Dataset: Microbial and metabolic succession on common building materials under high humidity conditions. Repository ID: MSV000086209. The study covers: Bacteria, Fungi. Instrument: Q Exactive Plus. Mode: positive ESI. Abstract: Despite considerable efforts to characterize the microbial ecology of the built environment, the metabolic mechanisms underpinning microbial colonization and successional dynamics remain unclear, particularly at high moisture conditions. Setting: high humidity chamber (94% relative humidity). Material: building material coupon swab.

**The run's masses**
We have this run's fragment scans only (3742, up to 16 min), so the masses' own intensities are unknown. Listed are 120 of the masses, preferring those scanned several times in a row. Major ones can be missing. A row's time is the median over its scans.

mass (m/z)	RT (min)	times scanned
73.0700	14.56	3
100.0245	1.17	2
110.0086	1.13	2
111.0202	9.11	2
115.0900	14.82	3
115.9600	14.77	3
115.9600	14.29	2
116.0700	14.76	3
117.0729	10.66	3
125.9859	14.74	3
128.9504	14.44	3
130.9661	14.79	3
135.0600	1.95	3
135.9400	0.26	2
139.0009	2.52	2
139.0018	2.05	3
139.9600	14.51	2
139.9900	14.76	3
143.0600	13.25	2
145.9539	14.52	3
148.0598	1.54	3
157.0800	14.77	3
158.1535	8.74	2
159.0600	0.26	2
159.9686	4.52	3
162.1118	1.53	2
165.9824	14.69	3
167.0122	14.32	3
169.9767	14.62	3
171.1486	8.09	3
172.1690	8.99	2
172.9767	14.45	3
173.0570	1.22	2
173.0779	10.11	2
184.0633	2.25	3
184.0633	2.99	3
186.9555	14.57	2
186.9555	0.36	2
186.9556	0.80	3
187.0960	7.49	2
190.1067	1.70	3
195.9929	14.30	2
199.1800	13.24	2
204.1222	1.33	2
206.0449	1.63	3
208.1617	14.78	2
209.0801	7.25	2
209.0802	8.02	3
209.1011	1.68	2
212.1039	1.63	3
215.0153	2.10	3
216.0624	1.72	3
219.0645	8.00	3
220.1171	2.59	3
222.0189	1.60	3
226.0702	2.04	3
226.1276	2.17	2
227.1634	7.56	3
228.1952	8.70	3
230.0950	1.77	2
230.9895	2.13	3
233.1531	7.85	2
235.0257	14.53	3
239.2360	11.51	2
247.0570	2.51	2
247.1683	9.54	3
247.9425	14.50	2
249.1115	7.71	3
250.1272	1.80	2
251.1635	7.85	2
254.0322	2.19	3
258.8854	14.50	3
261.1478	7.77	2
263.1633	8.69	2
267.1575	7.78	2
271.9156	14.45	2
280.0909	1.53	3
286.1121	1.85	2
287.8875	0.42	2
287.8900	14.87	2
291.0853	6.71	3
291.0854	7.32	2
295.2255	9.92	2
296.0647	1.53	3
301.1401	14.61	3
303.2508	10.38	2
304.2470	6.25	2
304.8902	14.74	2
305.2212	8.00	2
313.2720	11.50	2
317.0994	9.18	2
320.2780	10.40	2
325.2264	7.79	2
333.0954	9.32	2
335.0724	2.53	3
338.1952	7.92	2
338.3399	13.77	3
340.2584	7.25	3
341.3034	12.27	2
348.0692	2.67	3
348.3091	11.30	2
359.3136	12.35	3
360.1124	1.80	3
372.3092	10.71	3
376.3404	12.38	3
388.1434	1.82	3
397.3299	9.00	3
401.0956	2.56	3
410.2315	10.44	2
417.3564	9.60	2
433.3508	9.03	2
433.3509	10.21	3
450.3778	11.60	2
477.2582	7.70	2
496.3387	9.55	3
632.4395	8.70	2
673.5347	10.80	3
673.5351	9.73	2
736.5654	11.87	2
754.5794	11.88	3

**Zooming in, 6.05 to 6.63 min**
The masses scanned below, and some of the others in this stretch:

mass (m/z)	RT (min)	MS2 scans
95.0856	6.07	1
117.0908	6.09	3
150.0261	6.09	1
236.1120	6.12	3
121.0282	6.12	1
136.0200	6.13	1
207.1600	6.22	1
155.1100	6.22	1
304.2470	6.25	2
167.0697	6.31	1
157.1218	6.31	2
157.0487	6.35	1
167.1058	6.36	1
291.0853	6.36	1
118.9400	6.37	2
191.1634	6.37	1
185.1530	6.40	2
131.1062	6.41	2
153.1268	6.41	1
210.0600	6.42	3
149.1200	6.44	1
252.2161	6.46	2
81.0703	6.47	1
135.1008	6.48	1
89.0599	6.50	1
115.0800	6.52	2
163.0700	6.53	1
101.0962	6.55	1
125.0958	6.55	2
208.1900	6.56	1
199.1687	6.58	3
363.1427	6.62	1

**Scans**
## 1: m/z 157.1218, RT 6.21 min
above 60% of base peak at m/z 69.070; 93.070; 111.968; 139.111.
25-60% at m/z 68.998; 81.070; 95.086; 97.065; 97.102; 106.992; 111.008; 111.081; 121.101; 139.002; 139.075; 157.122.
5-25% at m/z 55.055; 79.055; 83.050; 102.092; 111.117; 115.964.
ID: Likely formula C9H16O2 ([M+H]+, ion C9H17O2+). (p = 0.97).
Structure candidates for C9H16O2 [M+H]+, most likely first: 11% Delta-nonalactone, CCCCC1CCCC(=O)O1; 7% Hept-trans-2-en-1-yl acetate, CCCCC=CCOC(C)=O; 7% Allyl hexanoate, C=CCOC(=O)CCCCC; 4% hex-2-en-1-yl propanoate, CCCC=CCOC(=O)CC; 71% not listed
Peak formulas, by exact mass: 55.055 C4H7+; 69.070 C5H9+ (C4H8O2 lost); 79.055 C6H7+; 81.070 C6H9+ (C3H8O2 lost); 83.050 C5H7O+ (C4H10O lost); 93.070 C7H9+; 95.086 C7H11+ (C2H6O2 lost); 97.065 C6H9O+ (C3H8O lost); 97.102 C7H13+ (C2H4O2 lost); 111.081 C7H11O+ (C2H6O lost); 111.117 C8H15+ (CH2O2 lost); 121.101 C9H13+ (2 H2O lost); 139.111 C9H15O+ (H2O lost); 157.122 C9H17O2+ precursor

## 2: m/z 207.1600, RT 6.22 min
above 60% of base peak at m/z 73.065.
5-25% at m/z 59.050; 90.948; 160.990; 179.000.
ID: By mass alone: 73.065 C4H9O+, 59.050 C3H7O+.

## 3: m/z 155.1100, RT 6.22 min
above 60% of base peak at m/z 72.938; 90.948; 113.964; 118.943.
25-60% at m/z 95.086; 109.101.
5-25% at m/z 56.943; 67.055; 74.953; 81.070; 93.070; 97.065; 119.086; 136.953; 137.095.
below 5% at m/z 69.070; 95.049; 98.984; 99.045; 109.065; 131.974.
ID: Unassigned.

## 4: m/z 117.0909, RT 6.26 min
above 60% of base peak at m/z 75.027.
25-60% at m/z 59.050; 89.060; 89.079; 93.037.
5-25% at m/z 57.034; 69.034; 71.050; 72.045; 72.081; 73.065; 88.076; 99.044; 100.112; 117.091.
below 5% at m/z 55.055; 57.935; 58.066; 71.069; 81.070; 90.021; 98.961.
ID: Likely formula C6H12O2 ([M+H]+, ion C6H13O2+). Much of the strong signal is not assigned to this ion.

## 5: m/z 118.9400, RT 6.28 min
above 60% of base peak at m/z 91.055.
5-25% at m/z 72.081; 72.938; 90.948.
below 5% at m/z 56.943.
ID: Unassigned.

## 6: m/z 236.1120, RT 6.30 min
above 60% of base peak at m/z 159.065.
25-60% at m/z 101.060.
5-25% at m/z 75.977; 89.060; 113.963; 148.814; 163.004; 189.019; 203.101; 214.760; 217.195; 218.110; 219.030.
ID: Tentatively triacetin, CC(=O)OCC(COC(C)=O)OC(C)=O (C9H14O6, [M+NH4]+). (p = 0.55).
Structure candidates for C9H14O6 [M+NH4]+, most likely first: 55% triacetin, CC(=O)OCC(COC(C)=O)OC(C)=O; 8% 1,1-diacetyloxypropan-2-yl acetate, CC(=O)OC(C)C(OC(C)=O)OC(C)=O; 37% not listed
Peak formulas, by exact mass: 89.060 C4H9O2+; 101.060 C5H9O2+; 159.065 C7H11O4+ (C2H7NO2 lost)

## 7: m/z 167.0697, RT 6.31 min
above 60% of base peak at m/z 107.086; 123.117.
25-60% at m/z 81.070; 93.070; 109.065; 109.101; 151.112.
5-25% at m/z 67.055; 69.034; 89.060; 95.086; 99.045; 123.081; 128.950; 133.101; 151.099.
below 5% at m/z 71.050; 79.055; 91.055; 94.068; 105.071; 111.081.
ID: Likely formula C9H10O3 ([M+H]+, ion C9H11O3+). (p = 0.75).
Peak formulas, by exact mass: 67.055 C5H7+; 69.034 C4H5O+ (C5H6O2 lost); 71.050 C4H7O+ (C5H4O2 lost); 79.055 C6H7+ (C3H4O3 lost); 81.070 C6H9+ (C3H2O3 lost); 91.055 C7H7+ (C2H4O3 lost); 93.070 C7H9+ (C2H2O3 lost); 95.086 C7H11+ (C2O3 lost); 99.045 C5H7O2+ (C4H4O lost); 105.071 C8H9+ (CH2O3 lost); 109.065 C7H9O+ (C2H2O2 lost); 111.081 C7H11O+ (C2O2 lost); 123.081 C8H11O+ (CO2 lost)

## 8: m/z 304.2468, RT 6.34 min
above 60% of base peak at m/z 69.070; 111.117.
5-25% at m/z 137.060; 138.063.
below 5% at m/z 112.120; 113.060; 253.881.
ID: Likely 2,2,4-Trimethyl-1,3-pentadienol diisobutyrate, CC(C)C(=O)OCC(C)(C)C(OC(=O)C(C)C)C(C)C (C16H30O4, [M+NH4]+). (p = 0.85). Class: Carboxylic acids and derivatives.
Structure candidates for C16H30O4 [M+NH4]+, most likely first: 85% 2,2,4-Trimethyl-1,3-pentadienol diisobutyrate, CC(C)C(=O)OCC(C)(C)C(OC(=O)C(C)C)C(C)C; 15% not listed
Peak formulas, by exact mass: 69.070 C5H9+; 111.117 C8H15+; 137.060 C8H9O2+

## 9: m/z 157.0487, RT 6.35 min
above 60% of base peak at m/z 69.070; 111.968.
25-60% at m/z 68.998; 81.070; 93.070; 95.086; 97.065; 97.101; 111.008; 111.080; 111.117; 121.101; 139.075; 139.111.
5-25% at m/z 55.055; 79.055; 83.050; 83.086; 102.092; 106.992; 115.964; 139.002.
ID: Tentative composition C7H9O4+. May be an in-source fragment. Much of the strong signal is not assigned to this ion.

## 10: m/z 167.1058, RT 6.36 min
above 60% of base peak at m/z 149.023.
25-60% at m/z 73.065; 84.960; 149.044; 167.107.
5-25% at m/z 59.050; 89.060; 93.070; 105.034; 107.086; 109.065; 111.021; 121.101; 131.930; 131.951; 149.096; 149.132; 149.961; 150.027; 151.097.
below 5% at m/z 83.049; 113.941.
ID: Likely formula C10H14O2 ([M+H]+, ion C10H15O2+).

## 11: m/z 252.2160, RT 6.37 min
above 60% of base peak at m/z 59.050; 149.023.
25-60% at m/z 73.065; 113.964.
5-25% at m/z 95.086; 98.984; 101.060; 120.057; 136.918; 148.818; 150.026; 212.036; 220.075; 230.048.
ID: No annotation.

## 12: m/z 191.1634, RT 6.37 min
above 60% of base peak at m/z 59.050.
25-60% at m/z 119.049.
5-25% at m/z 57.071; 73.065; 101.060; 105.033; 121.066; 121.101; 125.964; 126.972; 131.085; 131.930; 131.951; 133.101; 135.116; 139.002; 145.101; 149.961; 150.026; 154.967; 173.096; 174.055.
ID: Likely formula C10H22O3 ([M+H]+, ion C10H23O3+).

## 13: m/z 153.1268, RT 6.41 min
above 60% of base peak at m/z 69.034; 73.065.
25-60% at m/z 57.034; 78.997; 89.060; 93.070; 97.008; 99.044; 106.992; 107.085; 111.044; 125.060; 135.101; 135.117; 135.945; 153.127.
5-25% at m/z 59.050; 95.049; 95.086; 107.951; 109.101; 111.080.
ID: Likely formula C10H16O ([M+H]+, ion C10H17O+). (p = 0.74).
Structure candidates for C10H16O [M+H]+, most likely first: 7% 1(7),8-p-Menthadien-2-ol, C=C1CCC(C(=C)C)CC1O; 7% Myrtenol, CC1(C)C2CC=C(CO)C1C2; 7% Verbenol, CC1=CC(O)C2CC1C2(C)C; 6% Pinocarveol, C=C1C(O)CC2CC1C2(C)C; 73% not listed
Peak formulas, by exact mass: 57.034 C3H5O+ (C7H12 lost); 59.050 C3H7O+ (C7H10 lost); 69.034 C4H5O+ (C6H12 lost); 73.065 C4H9O+ (C6H8 lost); 93.070 C7H9+ (C3H8O lost); 95.049 C6H7O+ (C4H10 lost); 95.086 C7H11+ (C3H6O lost); 107.085 C8H11+ (C2H6O lost); 109.101 C8H13+ (C2H4O lost); 111.080 C7H11O+ (C3H6 lost); 135.117 C10H15+ (H2O lost); 153.127 C10H17O+ precursor

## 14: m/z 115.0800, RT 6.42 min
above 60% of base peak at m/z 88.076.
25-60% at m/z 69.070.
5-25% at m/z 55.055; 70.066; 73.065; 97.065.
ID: No confident match or formula.

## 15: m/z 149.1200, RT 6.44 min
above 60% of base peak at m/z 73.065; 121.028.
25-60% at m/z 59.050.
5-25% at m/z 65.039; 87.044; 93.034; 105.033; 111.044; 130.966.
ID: Not annotated.

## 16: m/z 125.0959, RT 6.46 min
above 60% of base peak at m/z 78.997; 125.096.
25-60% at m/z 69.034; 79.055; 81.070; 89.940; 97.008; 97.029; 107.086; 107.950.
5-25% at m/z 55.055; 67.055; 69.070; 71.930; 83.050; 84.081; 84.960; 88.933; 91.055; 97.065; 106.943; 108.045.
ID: Losses from the precursor: H2O to 107.086, C3H6 to 83.050, C2H6O to 79.055, C4H8 to 69.034. By mass alone: 107.086 C8H11+, 97.065 C6H9O+, 84.081 C5H10N+, 83.050 C5H7O+, 81.070 C6H9+, 79.055 C6H7+, 69.070 C5H9+, 69.034 C4H5O+, 67.055 C5H7+, 55.055 C4H7+. Possible markers: 84.081 (lysine or pipecolate immonium).

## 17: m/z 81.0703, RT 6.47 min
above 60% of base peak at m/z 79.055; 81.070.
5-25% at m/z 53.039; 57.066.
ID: The ion is C6H9+.

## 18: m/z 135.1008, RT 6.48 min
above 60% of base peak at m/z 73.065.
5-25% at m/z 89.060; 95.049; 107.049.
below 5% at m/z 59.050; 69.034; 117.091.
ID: Likely 2-(2-Ethoxyethoxy)ethanol, CCOCCOCCO (C6H14O3, [M+H]+). (p = 0.80). Class: Organooxygen compounds.
Structure candidates for C6H14O3 [M+H]+, most likely first: 80% 2-(2-Ethoxyethoxy)ethanol, CCOCCOCCO; 20% not listed
Peak formulas, by exact mass: 73.065 C4H9O+ (*CCOCC); 89.060 C4H9O2+ (C2H6O lost)

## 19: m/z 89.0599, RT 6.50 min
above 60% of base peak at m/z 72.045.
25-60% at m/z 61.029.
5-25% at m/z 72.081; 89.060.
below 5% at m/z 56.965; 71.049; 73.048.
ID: The ion is C4H9O2+. This scan alone may not settle the call. Much of the strong signal is not assigned to this ion.

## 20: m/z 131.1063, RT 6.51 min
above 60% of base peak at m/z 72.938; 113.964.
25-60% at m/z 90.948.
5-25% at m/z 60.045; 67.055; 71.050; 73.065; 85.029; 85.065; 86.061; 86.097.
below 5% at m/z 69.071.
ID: Likely formula C7H14O2 ([M+H]+, ion C7H15O2+). Much of the strong signal is not assigned to this ion.

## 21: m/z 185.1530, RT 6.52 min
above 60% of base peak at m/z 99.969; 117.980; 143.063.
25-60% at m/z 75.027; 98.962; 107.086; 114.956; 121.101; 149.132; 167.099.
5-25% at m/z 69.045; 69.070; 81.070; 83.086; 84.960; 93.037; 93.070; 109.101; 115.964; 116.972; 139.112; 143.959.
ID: Likely formula C11H20O2 ([M+H]+, ion C11H21O2+). Much of the strong signal is not assigned to this ion.

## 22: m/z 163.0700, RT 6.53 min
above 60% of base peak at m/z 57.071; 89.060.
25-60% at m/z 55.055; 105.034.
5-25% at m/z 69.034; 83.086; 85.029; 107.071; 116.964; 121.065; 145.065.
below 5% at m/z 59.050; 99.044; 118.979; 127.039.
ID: By mass alone: 107.071 C4H11O3+, 89.060 C4H9O2+, 85.029 C4H5O2+. Possible markers: 89.060 (polyethylene glycol unit).

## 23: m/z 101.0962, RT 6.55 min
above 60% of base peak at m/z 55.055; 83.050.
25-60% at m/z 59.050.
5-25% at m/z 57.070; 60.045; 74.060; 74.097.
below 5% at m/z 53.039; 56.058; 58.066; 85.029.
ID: Likely formula C6H12O ([M+H]+, ion C6H13O+). (p = 0.72).
Structure candidates for C6H12O [M+H]+, most likely first: 46% Methyl isobutyl ketone, CC(=O)CC(C)C; 54% not listed
Peak formulas, by exact mass: 53.039 C4H5+; 55.055 C4H7+ (C2H6O lost); 57.070 C4H9+ (C2H4O lost); 59.050 C3H7O+ (C3H6 lost)

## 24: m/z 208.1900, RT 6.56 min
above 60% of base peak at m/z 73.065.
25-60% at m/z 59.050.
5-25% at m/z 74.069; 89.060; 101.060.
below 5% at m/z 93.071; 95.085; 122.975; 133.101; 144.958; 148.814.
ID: Likely formula C10H22O3 ([M+NH4]+, ion C10H26NO3+). (p = 0.90). Class: Organooxygen compounds.
Peak formulas, by exact mass: 59.050 C3H7O+; 73.065 C4H9O+; 89.060 C4H9O2+; 101.060 C5H9O2+

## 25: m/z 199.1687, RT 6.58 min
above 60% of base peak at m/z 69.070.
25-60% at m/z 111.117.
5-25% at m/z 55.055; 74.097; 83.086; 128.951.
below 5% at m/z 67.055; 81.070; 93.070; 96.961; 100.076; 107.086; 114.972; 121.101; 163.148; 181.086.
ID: Likely formula C12H22O2 ([M+H]+, ion C12H23O2+). (p = 0.90).
Peak formulas, by exact mass: 55.055 C4H7+; 67.055 C5H7+; 69.070 C5H9+; 83.086 C6H11+; 107.086 C8H11+; 111.117 C8H15+ (C4H8O2 lost); 163.148 C12H19+ (2 H2O lost)

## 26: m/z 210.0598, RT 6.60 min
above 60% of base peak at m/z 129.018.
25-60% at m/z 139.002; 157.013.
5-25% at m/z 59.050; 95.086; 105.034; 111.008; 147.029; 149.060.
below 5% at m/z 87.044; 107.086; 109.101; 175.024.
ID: Likely Citric acid, O=C(O)CC(O)(CC(=O)O)C(=O)O (C6H8O7, [M+NH4]+). (p = 0.84). Class: Carboxylic acids and derivatives.
Structure candidates for C6H8O7 [M+NH4]+, most likely first: 84% Citric acid, O=C(O)CC(O)(CC(=O)O)C(=O)O; 16% not listed
Peak formulas, by exact mass: 59.050 C3H7O+; 87.044 C4H7O2+; 111.008 C5H3O3+; 129.018 C5H5O4+; 147.029 C5H7O5+ (CH5NO2 lost); 157.013 C6H5O5+ (2 H2O + NH3 lost)

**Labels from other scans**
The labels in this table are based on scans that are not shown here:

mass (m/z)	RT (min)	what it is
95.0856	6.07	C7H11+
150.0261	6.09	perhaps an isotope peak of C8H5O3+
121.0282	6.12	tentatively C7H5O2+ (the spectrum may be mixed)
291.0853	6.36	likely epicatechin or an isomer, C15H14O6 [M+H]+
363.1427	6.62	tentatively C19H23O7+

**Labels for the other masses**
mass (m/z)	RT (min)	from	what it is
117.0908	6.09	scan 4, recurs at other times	probably C6H12O2 [M+H]+ (the spectrum may be mixed) (perhaps background, or a peak's tail)
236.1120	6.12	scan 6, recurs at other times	tentatively triacetin, C9H14O6 [M+NH4]+ (perhaps background, or a peak's tail)
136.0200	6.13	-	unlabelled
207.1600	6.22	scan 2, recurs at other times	unlabelled (perhaps background, or a peak's tail)
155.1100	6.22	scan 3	unlabelled
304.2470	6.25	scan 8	likely 2,2,4-Trimethyl-1,3-pentadienol diisobutyrate, C16H30O4 [M+NH4]+, usually a lab contaminant
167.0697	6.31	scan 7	probably C9H10O3 [M+H]+
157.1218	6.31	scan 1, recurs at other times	probably C9H16O2 [M+H]+ (perhaps background, or a peak's tail)
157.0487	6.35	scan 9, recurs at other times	tentatively C7H9O4+ (the spectrum may be mixed) (perhaps background, or a peak's tail)
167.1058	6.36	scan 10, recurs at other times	probably C10H14O2 [M+H]+ (perhaps background, or a peak's tail)
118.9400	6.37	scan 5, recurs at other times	unlabelled (perhaps background, or a peak's tail)
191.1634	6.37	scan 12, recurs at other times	probably C10H22O3 [M+H]+ (perhaps background, or a peak's tail)
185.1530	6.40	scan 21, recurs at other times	probably C11H20O2 [M+H]+ (the spectrum may be mixed) (perhaps background, or a peak's tail)
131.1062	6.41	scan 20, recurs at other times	probably C7H14O2 [M+H]+ (the spectrum may be mixed) (perhaps background, or a peak's tail)
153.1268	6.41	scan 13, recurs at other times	probably C10H16O [M+H]+ (perhaps background, or a peak's tail)
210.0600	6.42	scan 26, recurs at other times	likely Citric acid, C6H8O7 [M+NH4]+ (perhaps background, or a peak's tail)
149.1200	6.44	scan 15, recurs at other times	unlabelled (perhaps background, or a peak's tail)
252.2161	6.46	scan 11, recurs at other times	unlabelled (perhaps background, or a peak's tail)
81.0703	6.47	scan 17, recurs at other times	probably C6H9+ (perhaps background, or a peak's tail)
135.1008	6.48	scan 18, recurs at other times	likely 2-(2-Ethoxyethoxy)ethanol, C6H14O3 [M+H]+, usually a lab contaminant (perhaps background, or a peak's tail)
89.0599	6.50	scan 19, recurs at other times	probably C4H9O2+ (the spectrum may be mixed) (perhaps background, or a peak's tail)
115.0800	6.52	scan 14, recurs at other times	unlabelled (perhaps background, or a peak's tail)
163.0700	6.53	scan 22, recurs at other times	unlabelled (perhaps background, or a peak's tail)
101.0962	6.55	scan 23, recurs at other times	probably C6H12O [M+H]+ (perhaps background, or a peak's tail)
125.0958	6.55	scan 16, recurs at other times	unlabelled (perhaps background, or a peak's tail)
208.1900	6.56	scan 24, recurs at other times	probably C10H22O3 [M+NH4]+ (perhaps background, or a peak's tail)
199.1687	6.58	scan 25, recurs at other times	probably C12H22O2 [M+H]+ (perhaps background, or a peak's tail)